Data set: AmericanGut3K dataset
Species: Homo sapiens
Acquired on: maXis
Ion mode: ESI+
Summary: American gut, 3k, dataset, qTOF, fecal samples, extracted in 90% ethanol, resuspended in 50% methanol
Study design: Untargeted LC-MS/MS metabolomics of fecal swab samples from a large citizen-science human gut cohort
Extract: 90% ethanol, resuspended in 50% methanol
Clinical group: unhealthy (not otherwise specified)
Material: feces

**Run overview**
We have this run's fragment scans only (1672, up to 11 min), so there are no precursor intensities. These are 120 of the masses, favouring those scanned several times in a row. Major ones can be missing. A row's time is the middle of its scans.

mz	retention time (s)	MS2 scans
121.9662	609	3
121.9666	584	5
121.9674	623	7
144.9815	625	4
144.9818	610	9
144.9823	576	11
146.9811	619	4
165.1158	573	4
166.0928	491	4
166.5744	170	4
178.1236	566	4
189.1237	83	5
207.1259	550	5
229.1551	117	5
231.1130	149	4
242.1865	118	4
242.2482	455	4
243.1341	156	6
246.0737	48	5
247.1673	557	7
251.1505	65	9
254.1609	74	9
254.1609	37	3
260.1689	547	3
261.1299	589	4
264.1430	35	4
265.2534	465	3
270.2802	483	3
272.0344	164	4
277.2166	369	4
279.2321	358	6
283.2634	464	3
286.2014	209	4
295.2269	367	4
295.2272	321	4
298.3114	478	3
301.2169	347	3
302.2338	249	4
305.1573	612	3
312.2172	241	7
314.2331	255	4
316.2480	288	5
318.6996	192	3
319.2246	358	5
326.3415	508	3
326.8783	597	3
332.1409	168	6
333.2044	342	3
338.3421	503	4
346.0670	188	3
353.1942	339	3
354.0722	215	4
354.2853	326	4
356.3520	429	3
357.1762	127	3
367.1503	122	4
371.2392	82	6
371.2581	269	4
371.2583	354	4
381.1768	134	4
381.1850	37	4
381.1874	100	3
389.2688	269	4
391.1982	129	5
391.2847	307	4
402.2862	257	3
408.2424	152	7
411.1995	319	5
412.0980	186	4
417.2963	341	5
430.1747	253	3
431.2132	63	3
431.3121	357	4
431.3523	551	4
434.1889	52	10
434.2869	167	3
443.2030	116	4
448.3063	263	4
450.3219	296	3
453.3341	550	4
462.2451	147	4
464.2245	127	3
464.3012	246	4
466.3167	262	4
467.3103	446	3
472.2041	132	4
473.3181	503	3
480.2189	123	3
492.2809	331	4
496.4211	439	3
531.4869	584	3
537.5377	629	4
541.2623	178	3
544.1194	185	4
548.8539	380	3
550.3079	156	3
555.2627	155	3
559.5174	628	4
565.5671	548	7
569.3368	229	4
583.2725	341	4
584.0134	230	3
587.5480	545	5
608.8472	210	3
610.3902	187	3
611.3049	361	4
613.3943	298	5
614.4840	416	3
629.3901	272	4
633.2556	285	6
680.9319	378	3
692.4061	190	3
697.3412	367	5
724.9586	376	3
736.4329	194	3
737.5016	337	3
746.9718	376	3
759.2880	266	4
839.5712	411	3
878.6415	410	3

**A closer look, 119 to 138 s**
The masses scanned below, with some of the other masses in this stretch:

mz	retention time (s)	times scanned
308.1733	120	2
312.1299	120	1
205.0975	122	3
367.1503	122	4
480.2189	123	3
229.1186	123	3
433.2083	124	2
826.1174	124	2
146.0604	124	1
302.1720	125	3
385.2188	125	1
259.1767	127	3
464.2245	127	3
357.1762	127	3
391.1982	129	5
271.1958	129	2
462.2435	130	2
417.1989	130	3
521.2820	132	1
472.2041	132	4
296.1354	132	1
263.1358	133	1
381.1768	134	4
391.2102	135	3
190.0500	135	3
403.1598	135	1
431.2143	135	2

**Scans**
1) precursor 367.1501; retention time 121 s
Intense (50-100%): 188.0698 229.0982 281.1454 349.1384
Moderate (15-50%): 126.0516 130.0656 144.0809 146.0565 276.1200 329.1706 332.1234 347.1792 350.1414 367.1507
Best ion formula, uncertain: C17H23N2O7+. Confidence 0.80.
Candidates for C17H22N2O7 [M+H]+, with the chance of each:
  O=C(O)C(Cc1c[nH]c2ccccc12)NCC(=O)C(O)C(O)C(O)CO, p=0.20
  N-(1-Deoxy-1-fructosyl)tryptophan, O=C(O)C(Cc1c[nH]c2ccccc12)NCC1(O)OC(CO)C(O)C1O, p=0.19
  O=C(O)C(Cc1c[nH]c2ccccc12)NCC1(O)OCC(O)C(O)C1O, p=0.05
  O=C(O)C(Cc1c[nH]c2ccccc12)NC1(CO)OCC(O)C(O)C1O, p=0.04
  O=C(O)C(Cc1c[nH]c2ccccc12)NC1OC(CO)C(O)C(O)C1O, p=0.03
  other, p=0.49
Peaks:
  367.1507 C17H23N2O7+ (precursor)
  349.1384 C17H21N2O6+
  229.0982 C13H13N2O2+
  188.0698 C11H10NO2+
  144.0809 C10H10N+
  130.0656 C9H8N+

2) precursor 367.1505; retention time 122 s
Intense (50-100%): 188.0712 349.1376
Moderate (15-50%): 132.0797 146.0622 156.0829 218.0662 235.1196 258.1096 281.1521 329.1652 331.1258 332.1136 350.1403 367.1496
Best ion formula, uncertain: C17H23N2O7+. A better scan would help confirm this. Confidence 0.79.
Candidates for C17H22N2O7 [M+H]+, with the chance of each:
  O=C(O)C(Cc1c[nH]c2ccccc12)NCC(=O)C(O)C(O)C(O)CO, p=0.15
  N-(1-Deoxy-1-fructosyl)tryptophan, O=C(O)C(Cc1c[nH]c2ccccc12)NCC1(O)OC(CO)C(O)C1O, p=0.14
  O=C(O)C(Cc1c[nH]c2ccccc12)NCC1(O)OCC(O)C(O)C1O, p=0.04
  O=C(O)C(Cc1c[nH]c2ccccc12)NC1(CO)OCC(O)C(O)C1O, p=0.03
  O=C(O)C(Cc1c[nH]c2ccccc12)NC1OC(CO)C(O)C(O)C1O, p=0.03
  other, p=0.61
Peaks:
  349.1376 C17H21N2O6+
  332.1136 C17H18NO6+
  258.1096 C12H18O6+•
  235.1196 C13H17NO3+•
  218.0662 C8H12NO6+
  188.0712 C11H10NO2+
  132.0797 C9H10N+

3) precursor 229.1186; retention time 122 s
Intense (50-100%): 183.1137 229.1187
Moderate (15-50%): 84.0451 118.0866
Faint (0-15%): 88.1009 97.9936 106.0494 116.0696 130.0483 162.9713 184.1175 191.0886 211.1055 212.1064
Composition C10H17N2O4+; not identified further. A better scan would help confirm this.

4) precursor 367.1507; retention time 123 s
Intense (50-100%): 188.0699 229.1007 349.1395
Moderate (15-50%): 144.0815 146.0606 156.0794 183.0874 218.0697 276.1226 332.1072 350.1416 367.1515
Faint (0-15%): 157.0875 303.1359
Best ion formula, uncertain: C17H23N2O7+. A better scan would help confirm this.

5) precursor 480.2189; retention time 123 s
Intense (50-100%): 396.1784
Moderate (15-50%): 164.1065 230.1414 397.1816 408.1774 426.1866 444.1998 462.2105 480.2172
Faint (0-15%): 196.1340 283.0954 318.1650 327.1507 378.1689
C19H34N3O11+; most likely C19H33N3O11 as [M+H]+. No structure assigned.

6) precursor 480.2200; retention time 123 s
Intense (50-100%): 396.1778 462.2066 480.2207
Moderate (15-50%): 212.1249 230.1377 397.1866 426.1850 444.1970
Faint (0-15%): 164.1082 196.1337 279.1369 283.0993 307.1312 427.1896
C19H34N3O11+; most likely C19H33N3O11 as [M+H]+. No structure assigned. A better scan would help confirm this. Confidence 0.74.
Peaks:
  480.2207 C19H34N3O11+ (precursor)
  462.2066 C19H32N3O10+
  444.1970 C19H30N3O9+
  426.1850 C19H28N3O8+
  396.1778 C18H26N3O7+
  230.1377 C11H20NO4+
  212.1249 C6H18N3O5+
  196.1337 C11H18NO2+

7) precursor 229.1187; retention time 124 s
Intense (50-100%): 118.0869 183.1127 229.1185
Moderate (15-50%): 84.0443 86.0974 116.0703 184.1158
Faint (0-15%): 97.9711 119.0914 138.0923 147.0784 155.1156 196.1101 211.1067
Tentatively Pyroglutamylvaline, CC(C)C(NC(=O)C1CCC(=O)N1)C(=O)O or a related isomer (C10H16N2O4, [M+H]+). Confidence 0.60.
Peaks:
  229.1185 C10H17N2O4+ (precursor)
  211.1067 C10H15N2O3+
  183.1127 C9H15N2O2+
  118.0869 C5H12NO2+
  116.0703 C5H10NO2+
  84.0443 C4H6NO+

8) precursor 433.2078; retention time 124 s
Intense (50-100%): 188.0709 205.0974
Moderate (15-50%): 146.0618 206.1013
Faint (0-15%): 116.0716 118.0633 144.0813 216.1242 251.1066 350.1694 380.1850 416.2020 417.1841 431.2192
Best ion formula, uncertain: C21H29N4O6+. A better scan would help confirm this. Confidence 0.64.
Peaks:
  251.1066 C17H15O2+
  205.0974 C11H13N2O2+
  188.0709 C11H10NO2+
  144.0813 C10H10N+

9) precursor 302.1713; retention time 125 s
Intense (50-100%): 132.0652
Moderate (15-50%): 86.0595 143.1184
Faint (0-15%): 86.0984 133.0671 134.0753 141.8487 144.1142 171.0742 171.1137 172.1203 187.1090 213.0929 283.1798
C13H24N3O5+; most likely C13H23N3O5 as [M+H]+. No structure assigned. Confidence 0.94. Likely class: Carboxylic acids and derivatives.
Candidates for C13H23N3O5 [M+H]+, with the chance of each:
  CC(C)CC(NC(=O)CN)C(=O)N1CC(O)CC1C(=O)O, p=0.27
  CCC(C)C(NC(=O)CN)C(=O)N1CC(O)CC1C(=O)O (in silico), p=0.06
  other, p=0.67
Peaks:
  143.1184 C7H15N2O+
  132.0652 C5H10NO3+
  86.0595 C4H8NO+

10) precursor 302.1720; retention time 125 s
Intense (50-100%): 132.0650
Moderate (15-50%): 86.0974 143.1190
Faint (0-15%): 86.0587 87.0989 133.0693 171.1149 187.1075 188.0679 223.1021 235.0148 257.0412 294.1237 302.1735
Best ion formula, uncertain: C13H24N3O5+. A better scan would help confirm this. Confidence 0.65.
Candidates for C13H23N3O5 [M+H]+, with the chance of each:
  CC(C)CC(NC(=O)CN)C(=O)N1CC(O)CC1C(=O)O, p=0.12
  other, p=0.88
Peaks:
  302.1735 C13H24N3O5+ (precursor)
  132.0650 C5H10NO3+

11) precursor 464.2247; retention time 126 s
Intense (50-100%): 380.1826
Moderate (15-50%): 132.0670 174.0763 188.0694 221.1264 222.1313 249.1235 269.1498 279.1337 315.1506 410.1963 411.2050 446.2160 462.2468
C19H34N3O10+; most likely C19H33N3O10 as [M+H]+. No structure assigned. A better scan would help confirm this. Confidence 0.71.
Peaks:
  380.1826 C18H26N3O6+
  269.1498 C13H21N2O4+
  249.1235 C13H17N2O3+
  188.0694 C11H10NO2+
  174.0763 C7H12NO4+
  132.0670 C8H8N2+•

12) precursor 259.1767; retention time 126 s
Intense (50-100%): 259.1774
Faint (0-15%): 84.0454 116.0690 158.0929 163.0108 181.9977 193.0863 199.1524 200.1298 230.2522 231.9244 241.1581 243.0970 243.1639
Composition C11H23N4O3+; not identified further. A better scan would help confirm this.

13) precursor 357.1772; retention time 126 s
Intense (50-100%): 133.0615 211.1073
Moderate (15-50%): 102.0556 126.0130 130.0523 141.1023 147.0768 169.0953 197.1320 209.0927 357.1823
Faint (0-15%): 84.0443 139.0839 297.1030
C15H25N4O6+; most likely C15H24N4O6 as [M+H]+. No structure assigned. Confidence 0.86. Likely class: Carboxylic acids and derivatives. A better scan would help confirm this.
Candidates for C15H24N4O6 [M+H]+, with the chance of each:
  CC(C)CC1NC(=O)C(CC(=O)NC(CCC(N)=O)C(=O)O)NC1=O (in silico), p=0.10
  other, p=0.90
Peaks:
  211.1073 C10H15N2O3+
  209.0927 C10H13N2O3+
  147.0768 C5H11N2O3+
  141.1023 C7H13N2O+
  133.0615 C4H9N2O3+
  130.0523 C8H6N2+•
  102.0556 C4H8NO2+
  84.0443 C4H6NO+

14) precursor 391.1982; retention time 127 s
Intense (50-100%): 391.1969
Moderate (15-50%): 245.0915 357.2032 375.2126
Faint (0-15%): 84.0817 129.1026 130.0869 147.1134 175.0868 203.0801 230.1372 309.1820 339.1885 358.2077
C19H27N4O5+; most likely C19H26N4O5 as [M+H]+. No structure assigned. Confidence 0.76.
Candidates for C19H26N4O5 [M+H]+, with the chance of each:
  NCCCCC(NC(=O)CC1NC(=O)C(Cc2ccccc2)NC1=O)C(=O)O (in silico), p=0.15
  other, p=0.85
Peaks:
  391.1969 C19H27N4O5+ (precursor)
  309.1820 C16H25N2O4+
  245.0915 C13H13N2O3+
  230.1372 C11H20NO4+
  203.0801 C11H11N2O2+
  175.0868 C10H11N2O+
  147.1134 C6H15N2O2+
  130.0869 C6H12NO2+
  129.1026 C6H13N2O+

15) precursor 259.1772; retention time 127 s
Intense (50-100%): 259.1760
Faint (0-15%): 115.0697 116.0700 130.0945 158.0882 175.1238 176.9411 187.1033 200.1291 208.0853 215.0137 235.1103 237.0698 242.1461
Best ion formula, uncertain: C11H23N4O3+. A better scan would help confirm this.

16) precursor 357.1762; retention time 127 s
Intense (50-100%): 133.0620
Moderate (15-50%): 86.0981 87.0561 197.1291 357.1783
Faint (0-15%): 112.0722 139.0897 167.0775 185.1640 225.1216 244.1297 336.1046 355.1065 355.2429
Best ion formula, uncertain: C15H25N4O6+. A better scan would help confirm this.

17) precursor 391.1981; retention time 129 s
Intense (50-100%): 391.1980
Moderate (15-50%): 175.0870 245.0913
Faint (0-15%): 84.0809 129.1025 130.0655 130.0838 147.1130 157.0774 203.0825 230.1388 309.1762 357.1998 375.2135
C19H27N4O5+; most likely C19H26N4O5 as [M+H]+. No structure assigned. Confidence 0.78.
Candidates for C19H26N4O5 [M+H]+, with the chance of each:
  NCCCCC(NC(=O)CC1NC(=O)C(Cc2ccccc2)NC1=O)C(=O)O (in silico), p=0.15
  other, p=0.85
Peaks:
  391.1980 C19H27N4O5+ (precursor)
  245.0913 C13H13N2O3+
  230.1388 C11H20NO4+
  175.0870 C10H11N2O+
  147.1130 C6H15N2O2+
  130.0655 C9H8N+
  129.1025 C6H13N2O+
  84.0809 C5H10N+

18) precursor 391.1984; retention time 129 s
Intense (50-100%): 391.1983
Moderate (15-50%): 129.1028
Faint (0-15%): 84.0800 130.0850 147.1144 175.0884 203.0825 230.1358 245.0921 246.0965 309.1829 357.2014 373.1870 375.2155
C19H27N4O5+; most likely C19H26N4O5 as [M+H]+. No structure assigned.

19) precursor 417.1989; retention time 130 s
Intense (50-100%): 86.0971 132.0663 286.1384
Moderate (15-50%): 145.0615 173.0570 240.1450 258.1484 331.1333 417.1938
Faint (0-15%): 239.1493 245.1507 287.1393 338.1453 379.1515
Best ion formula, uncertain: C17H29N4O8+. Confidence 0.58.
Candidates for C17H28N4O8 [M+H]+, with the chance of each:
  CCC(C)C(NC(=O)C(CC(=O)O)NC(=O)CN)C(=O)N1CC(O)CC1C(=O)O (in silico), p=0.20
  other, p=0.80
Peaks:
  417.1938 C17H29N4O8+ (precursor)
  286.1384 C12H20N3O5+
  258.1484 C16H20NO2+
  245.1507 C14H19N3O+•
  240.1450 C9H22NO6+
  173.0570 C9H7N3O+•
  145.0615 C5H9N2O3+
  86.0971 C5H12N+

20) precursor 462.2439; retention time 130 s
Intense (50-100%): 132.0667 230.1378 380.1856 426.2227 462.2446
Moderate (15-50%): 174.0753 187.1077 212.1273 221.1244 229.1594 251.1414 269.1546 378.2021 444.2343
Best ion formula, uncertain: C20H36N3O9+. A better scan would help confirm this. Confidence 0.65.
Candidates for C20H35N3O9 [M+H]+, with the chance of each:
  CCC(C)C(NCC(=O)C(O)C(O)C(O)CO)C(=O)N1CCCC1C(=O)NC(C)C(=O)O (in silico), p=0.05
  CC(C)CC(NCC(=O)C(O)C(O)C(O)CO)C(=O)N1CCCC1C(=O)NC(C)C(=O)O (in silico), p=0.05
  other, p=0.90
Peaks:
  462.2446 C20H36N3O9+ (precursor)
  444.2343 C20H34N3O8+
  426.2227 C20H32N3O7+
  378.2021 C19H28N3O5+
  269.1546 C18H21O2+
  230.1378 C11H20NO4+
  229.1594 C16H21O+
  212.1273 C11H18NO3+
  187.1077 C8H15N2O3+
  174.0753 C7H12NO4+

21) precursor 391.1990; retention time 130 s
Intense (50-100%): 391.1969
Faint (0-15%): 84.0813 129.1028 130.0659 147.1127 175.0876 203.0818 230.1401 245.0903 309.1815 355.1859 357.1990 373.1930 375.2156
C19H27N4O5+; most likely C19H26N4O5 as [M+H]+. No structure assigned. Confidence 0.78.
Candidates for C19H26N4O5 [M+H]+, with the chance of each:
  NCCCCC(NC(=O)CC1NC(=O)C(Cc2ccccc2)NC1=O)C(=O)O (in silico), p=0.15
  other, p=0.85
Peaks:
  391.1969 C19H27N4O5+ (precursor)
  309.1815 C16H25N2O4+
  245.0903 C13H13N2O3+
  230.1401 C14H18N2O+•
  203.0818 C11H11N2O2+
  147.1127 C6H15N2O2+
  130.0659 C9H8N+
  129.1028 C6H13N2O+
  84.0813 C5H10N+

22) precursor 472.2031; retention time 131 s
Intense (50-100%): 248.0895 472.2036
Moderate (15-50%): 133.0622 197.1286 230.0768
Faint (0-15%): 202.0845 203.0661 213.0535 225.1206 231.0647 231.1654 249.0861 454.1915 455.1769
C19H30N5O9+; most likely C19H29N5O9 as [M+H]+. No structure assigned. A better scan would help confirm this. Confidence 0.89.
Peaks:
  472.2036 C19H30N5O9+ (precursor)
  455.1769 C19H27N4O9+
  454.1915 C19H28N5O8+
  249.0861 C12H13N2O4+
  230.0768 C8H12N3O5+
  213.0535 C13H9O3+
  203.0661 C7H11N2O5+
  197.1286 C10H17N2O2+
  133.0622 C7H7N3+•

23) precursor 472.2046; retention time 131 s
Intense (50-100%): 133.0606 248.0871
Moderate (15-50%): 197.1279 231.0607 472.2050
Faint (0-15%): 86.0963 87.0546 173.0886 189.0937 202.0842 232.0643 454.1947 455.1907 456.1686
C19H30N5O9+; most likely C19H29N5O9 as [M+H]+. No structure assigned. Confidence 0.88.
Peaks:
  472.2050 C19H30N5O9+ (precursor)
  456.1686 C18H26N5O9+
  454.1947 C19H28N5O8+
  248.0871 C8H14N3O6+
  231.0607 C8H11N2O6+
  197.1279 C10H17N2O2+
  133.0606 C4H9N2O3+
  87.0546 C3H7N2O+
  86.0963 C5H12N+

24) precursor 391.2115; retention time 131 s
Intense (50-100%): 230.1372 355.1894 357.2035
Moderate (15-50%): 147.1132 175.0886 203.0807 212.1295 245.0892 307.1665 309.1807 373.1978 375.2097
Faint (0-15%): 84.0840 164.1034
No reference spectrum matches. No formula scored well. Mass differences fit 2 H2O to 355.1894.

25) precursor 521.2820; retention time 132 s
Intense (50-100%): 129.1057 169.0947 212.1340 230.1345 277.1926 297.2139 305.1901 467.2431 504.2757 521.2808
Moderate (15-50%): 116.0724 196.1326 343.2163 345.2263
Best ion formula, uncertain: C22H41N4O10+. A better scan would help confirm this.

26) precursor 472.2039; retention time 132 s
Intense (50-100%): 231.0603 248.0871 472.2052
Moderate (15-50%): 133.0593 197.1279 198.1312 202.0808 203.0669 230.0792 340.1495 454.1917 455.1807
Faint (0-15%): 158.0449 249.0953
C19H30N5O9+; most likely C19H29N5O9 as [M+H]+. No structure assigned. Confidence 0.88.
Peaks:
  472.2052 C19H30N5O9+ (precursor)
  454.1917 C19H28N5O8+
  340.1495 C15H22N3O6+
  249.0953 C10H17O7+
  248.0871 C8H14N3O6+
  231.0603 C8H11N2O6+
  203.0669 C7H11N2O5+
  202.0808 C7H12N3O4+
  197.1279 C10H17N2O2+

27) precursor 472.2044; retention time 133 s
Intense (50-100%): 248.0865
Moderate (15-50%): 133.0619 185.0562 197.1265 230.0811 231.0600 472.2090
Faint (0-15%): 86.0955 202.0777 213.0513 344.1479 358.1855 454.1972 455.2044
C19H30N5O9+; most likely C19H29N5O9 as [M+H]+. No structure assigned. A better scan would help confirm this. Confidence 0.89.
Peaks:
  248.0865 C8H14N3O6+
  231.0600 C8H11N2O6+
  230.0811 C13H12NO3+
  213.0513 C8H9N2O5+
  197.1265 C8H15N5O+•
  185.0562 C7H9N2O4+
  86.0955 C5H12N+

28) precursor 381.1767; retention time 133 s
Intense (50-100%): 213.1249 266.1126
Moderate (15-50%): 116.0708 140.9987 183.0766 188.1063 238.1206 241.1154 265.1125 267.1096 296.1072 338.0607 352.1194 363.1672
C17H25N4O6+; most likely C17H24N4O6 as [M+H]+. No structure assigned. Confidence 0.77.
Candidates for C17H24N4O6 [M+H]+, with the chance of each:
  O=C1CCC(C(=O)NCC(=O)N2CCCC2C(=O)N2CCCC2C(=O)O)N1 (in silico), p=0.10
  other, p=0.90
Peaks:
  363.1672 C17H23N4O5+
  266.1126 C12H16N3O4+
  265.1125 C8H17N4O6+
  213.1249 C13H15N3+•
  188.1063 C12H14NO+
  183.0766 C8H11N2O3+
  116.0708 C5H10NO2+

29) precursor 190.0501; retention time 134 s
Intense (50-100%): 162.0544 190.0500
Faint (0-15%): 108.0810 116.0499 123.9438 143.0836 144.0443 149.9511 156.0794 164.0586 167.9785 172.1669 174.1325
Likely Kynurenic acid, O=C(O)c1cc(=O)c2ccccc2[nH]1 (C10H7NO3, [M+H]+). A better scan would help confirm this. Confidence 0.74.
Candidates for C10H7NO3 [M+H]+, with the chance of each:
  Kynurenic acid, O=C(O)c1cc(=O)c2ccccc2[nH]1, p=0.74
  8-hydroxy-2-quinolinecarboxylic acid, O=C(O)c1ccc2cccc(O)c2n1, p=0.05
  other, p=0.21
Peaks:
  190.0500 C10H8NO3+ (precursor)
  162.0544 C9H8NO2+
  144.0443 C9H6NO+
  116.0499 C8H6N+

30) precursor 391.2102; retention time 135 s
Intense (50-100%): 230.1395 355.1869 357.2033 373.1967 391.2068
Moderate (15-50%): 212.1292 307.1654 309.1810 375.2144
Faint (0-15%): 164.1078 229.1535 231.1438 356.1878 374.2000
C17H31N2O8+; most likely C17H30N2O8 as [M+H]+. No structure assigned. Confidence 0.89. Likely class: Carboxylic acids and derivatives.
Candidates for C17H30N2O8 [M+H]+, with the chance of each:
  CC(C)CC(NCC(=O)C(O)C(O)C(O)CO)C(=O)N1CCCC1C(=O)O (in silico), p=0.17
  CCC(C)C(NCC(=O)C(O)C(O)C(O)CO)C(=O)N1CCCC1C(=O)O (in silico), p=0.03
  other, p=0.80
Peaks:
  391.2068 C17H31N2O8+ (precursor)
  373.1967 C17H29N2O7+
  355.1869 C17H27N2O6+
  309.1810 C16H25N2O4+
  307.1654 C16H23N2O4+
  230.1395 C11H20NO4+
  229.1535 C11H21N2O3+
  212.1292 C14H16N2+•

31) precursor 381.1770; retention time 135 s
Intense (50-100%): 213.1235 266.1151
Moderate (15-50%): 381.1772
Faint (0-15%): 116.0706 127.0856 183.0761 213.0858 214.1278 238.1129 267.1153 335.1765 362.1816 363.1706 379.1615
C17H25N4O6+; most likely C17H24N4O6 as [M+H]+. No structure assigned. Confidence 0.77.
Candidates for C17H24N4O6 [M+H]+, with the chance of each:
  O=C1CCC(C(=O)NCC(=O)N2CCCC2C(=O)N2CCCC2C(=O)O)N1 (in silico), p=0.11
  other, p=0.89
Peaks:
  381.1772 C17H25N4O6+ (precursor)
  213.1235 C10H17N2O3+
  213.0858 C9H13N2O4+
  183.0761 C8H11N2O3+
  127.0856 C6H11N2O+
  116.0706 C5H10NO2+

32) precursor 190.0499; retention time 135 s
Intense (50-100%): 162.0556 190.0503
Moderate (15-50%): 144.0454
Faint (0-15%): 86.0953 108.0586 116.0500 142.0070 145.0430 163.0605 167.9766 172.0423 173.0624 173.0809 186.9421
[M+H]+ of C10H7NO3; best candidate, uncertain: Kynurenic acid, O=C(O)c1cc(=O)c2ccccc2[nH]1. A better scan would help confirm this. Confidence 0.54.
Candidates for C10H7NO3 [M+H]+, with the chance of each:
  Kynurenic acid, O=C(O)c1cc(=O)c2ccccc2[nH]1, p=0.54
  8-hydroxy-2-quinolinecarboxylic acid, O=C(O)c1ccc2cccc(O)c2n1, p=0.10
  other, p=0.36
Peaks:
  190.0503 C10H8NO3+ (precursor)
  162.0556 C9H8NO2+
  116.0500 C8H6N+

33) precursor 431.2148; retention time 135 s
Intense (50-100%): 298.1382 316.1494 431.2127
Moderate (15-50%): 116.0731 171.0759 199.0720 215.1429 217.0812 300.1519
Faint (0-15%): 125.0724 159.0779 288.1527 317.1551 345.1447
C18H31N4O8+; most likely C18H30N4O8 as [M+H]+. No structure assigned. A better scan would help confirm this. Confidence 0.91.
Peaks:
  431.2127 C18H31N4O8+ (precursor)
  316.1494 C13H22N3O6+
  298.1382 C13H20N3O5+
  217.0812 C8H13N2O5+
  215.1429 C15H19O+
  199.0720 C8H11N2O4+
  171.0759 C7H11N2O3+
  159.0779 C9H9N3+•

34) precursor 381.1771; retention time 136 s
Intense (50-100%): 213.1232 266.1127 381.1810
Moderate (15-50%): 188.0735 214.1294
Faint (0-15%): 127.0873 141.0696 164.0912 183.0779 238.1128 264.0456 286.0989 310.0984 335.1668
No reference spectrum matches. No formula scored well. By mass alone: 141.0696 C11H9+, 127.0873 C6H11N2O+.

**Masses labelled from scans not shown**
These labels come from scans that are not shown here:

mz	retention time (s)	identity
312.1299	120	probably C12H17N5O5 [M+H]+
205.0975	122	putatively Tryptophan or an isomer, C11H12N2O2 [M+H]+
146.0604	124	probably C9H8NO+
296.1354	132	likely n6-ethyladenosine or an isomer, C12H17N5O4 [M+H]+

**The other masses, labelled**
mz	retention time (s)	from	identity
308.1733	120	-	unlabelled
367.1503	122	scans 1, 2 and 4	tentatively C17H23N2O7+
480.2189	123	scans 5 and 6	probably C19H33N3O11 [M+H]+
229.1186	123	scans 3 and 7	tentatively Pyroglutamylvaline or an isomer, C10H16N2O4 [M+H]+
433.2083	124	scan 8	tentatively C21H29N4O6+
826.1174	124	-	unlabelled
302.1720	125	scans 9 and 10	probably C13H23N3O5 [M+H]+
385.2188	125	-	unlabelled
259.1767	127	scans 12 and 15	probably C11H23N4O3+
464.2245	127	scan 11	probably C19H33N3O10 [M+H]+
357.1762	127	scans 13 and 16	probably C15H24N4O6 [M+H]+
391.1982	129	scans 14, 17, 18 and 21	probably C19H26N4O5 [M+H]+
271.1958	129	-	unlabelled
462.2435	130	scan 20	tentatively C20H36N3O9+
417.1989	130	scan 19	tentatively C17H29N4O8+
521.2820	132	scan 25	tentatively C22H41N4O10+
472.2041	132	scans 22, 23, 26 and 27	probably C19H29N5O9 [M+H]+
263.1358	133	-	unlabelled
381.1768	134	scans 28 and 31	probably C17H24N4O6 [M+H]+
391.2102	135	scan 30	probably C17H30N2O8 [M+H]+
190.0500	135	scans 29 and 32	likely Kynurenic acid, C10H7NO3 [M+H]+
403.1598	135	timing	probably [M+Na]+ of the molecule that gives 381.1768 (C17H24N4O6)
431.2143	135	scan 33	probably C18H30N4O8 [M+H]+

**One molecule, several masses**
- At 134 s, 2 masses probably come from one molecule, C17H24N4O6: 381.1768 [M+H]+ and 403.1598 [M+Na]+.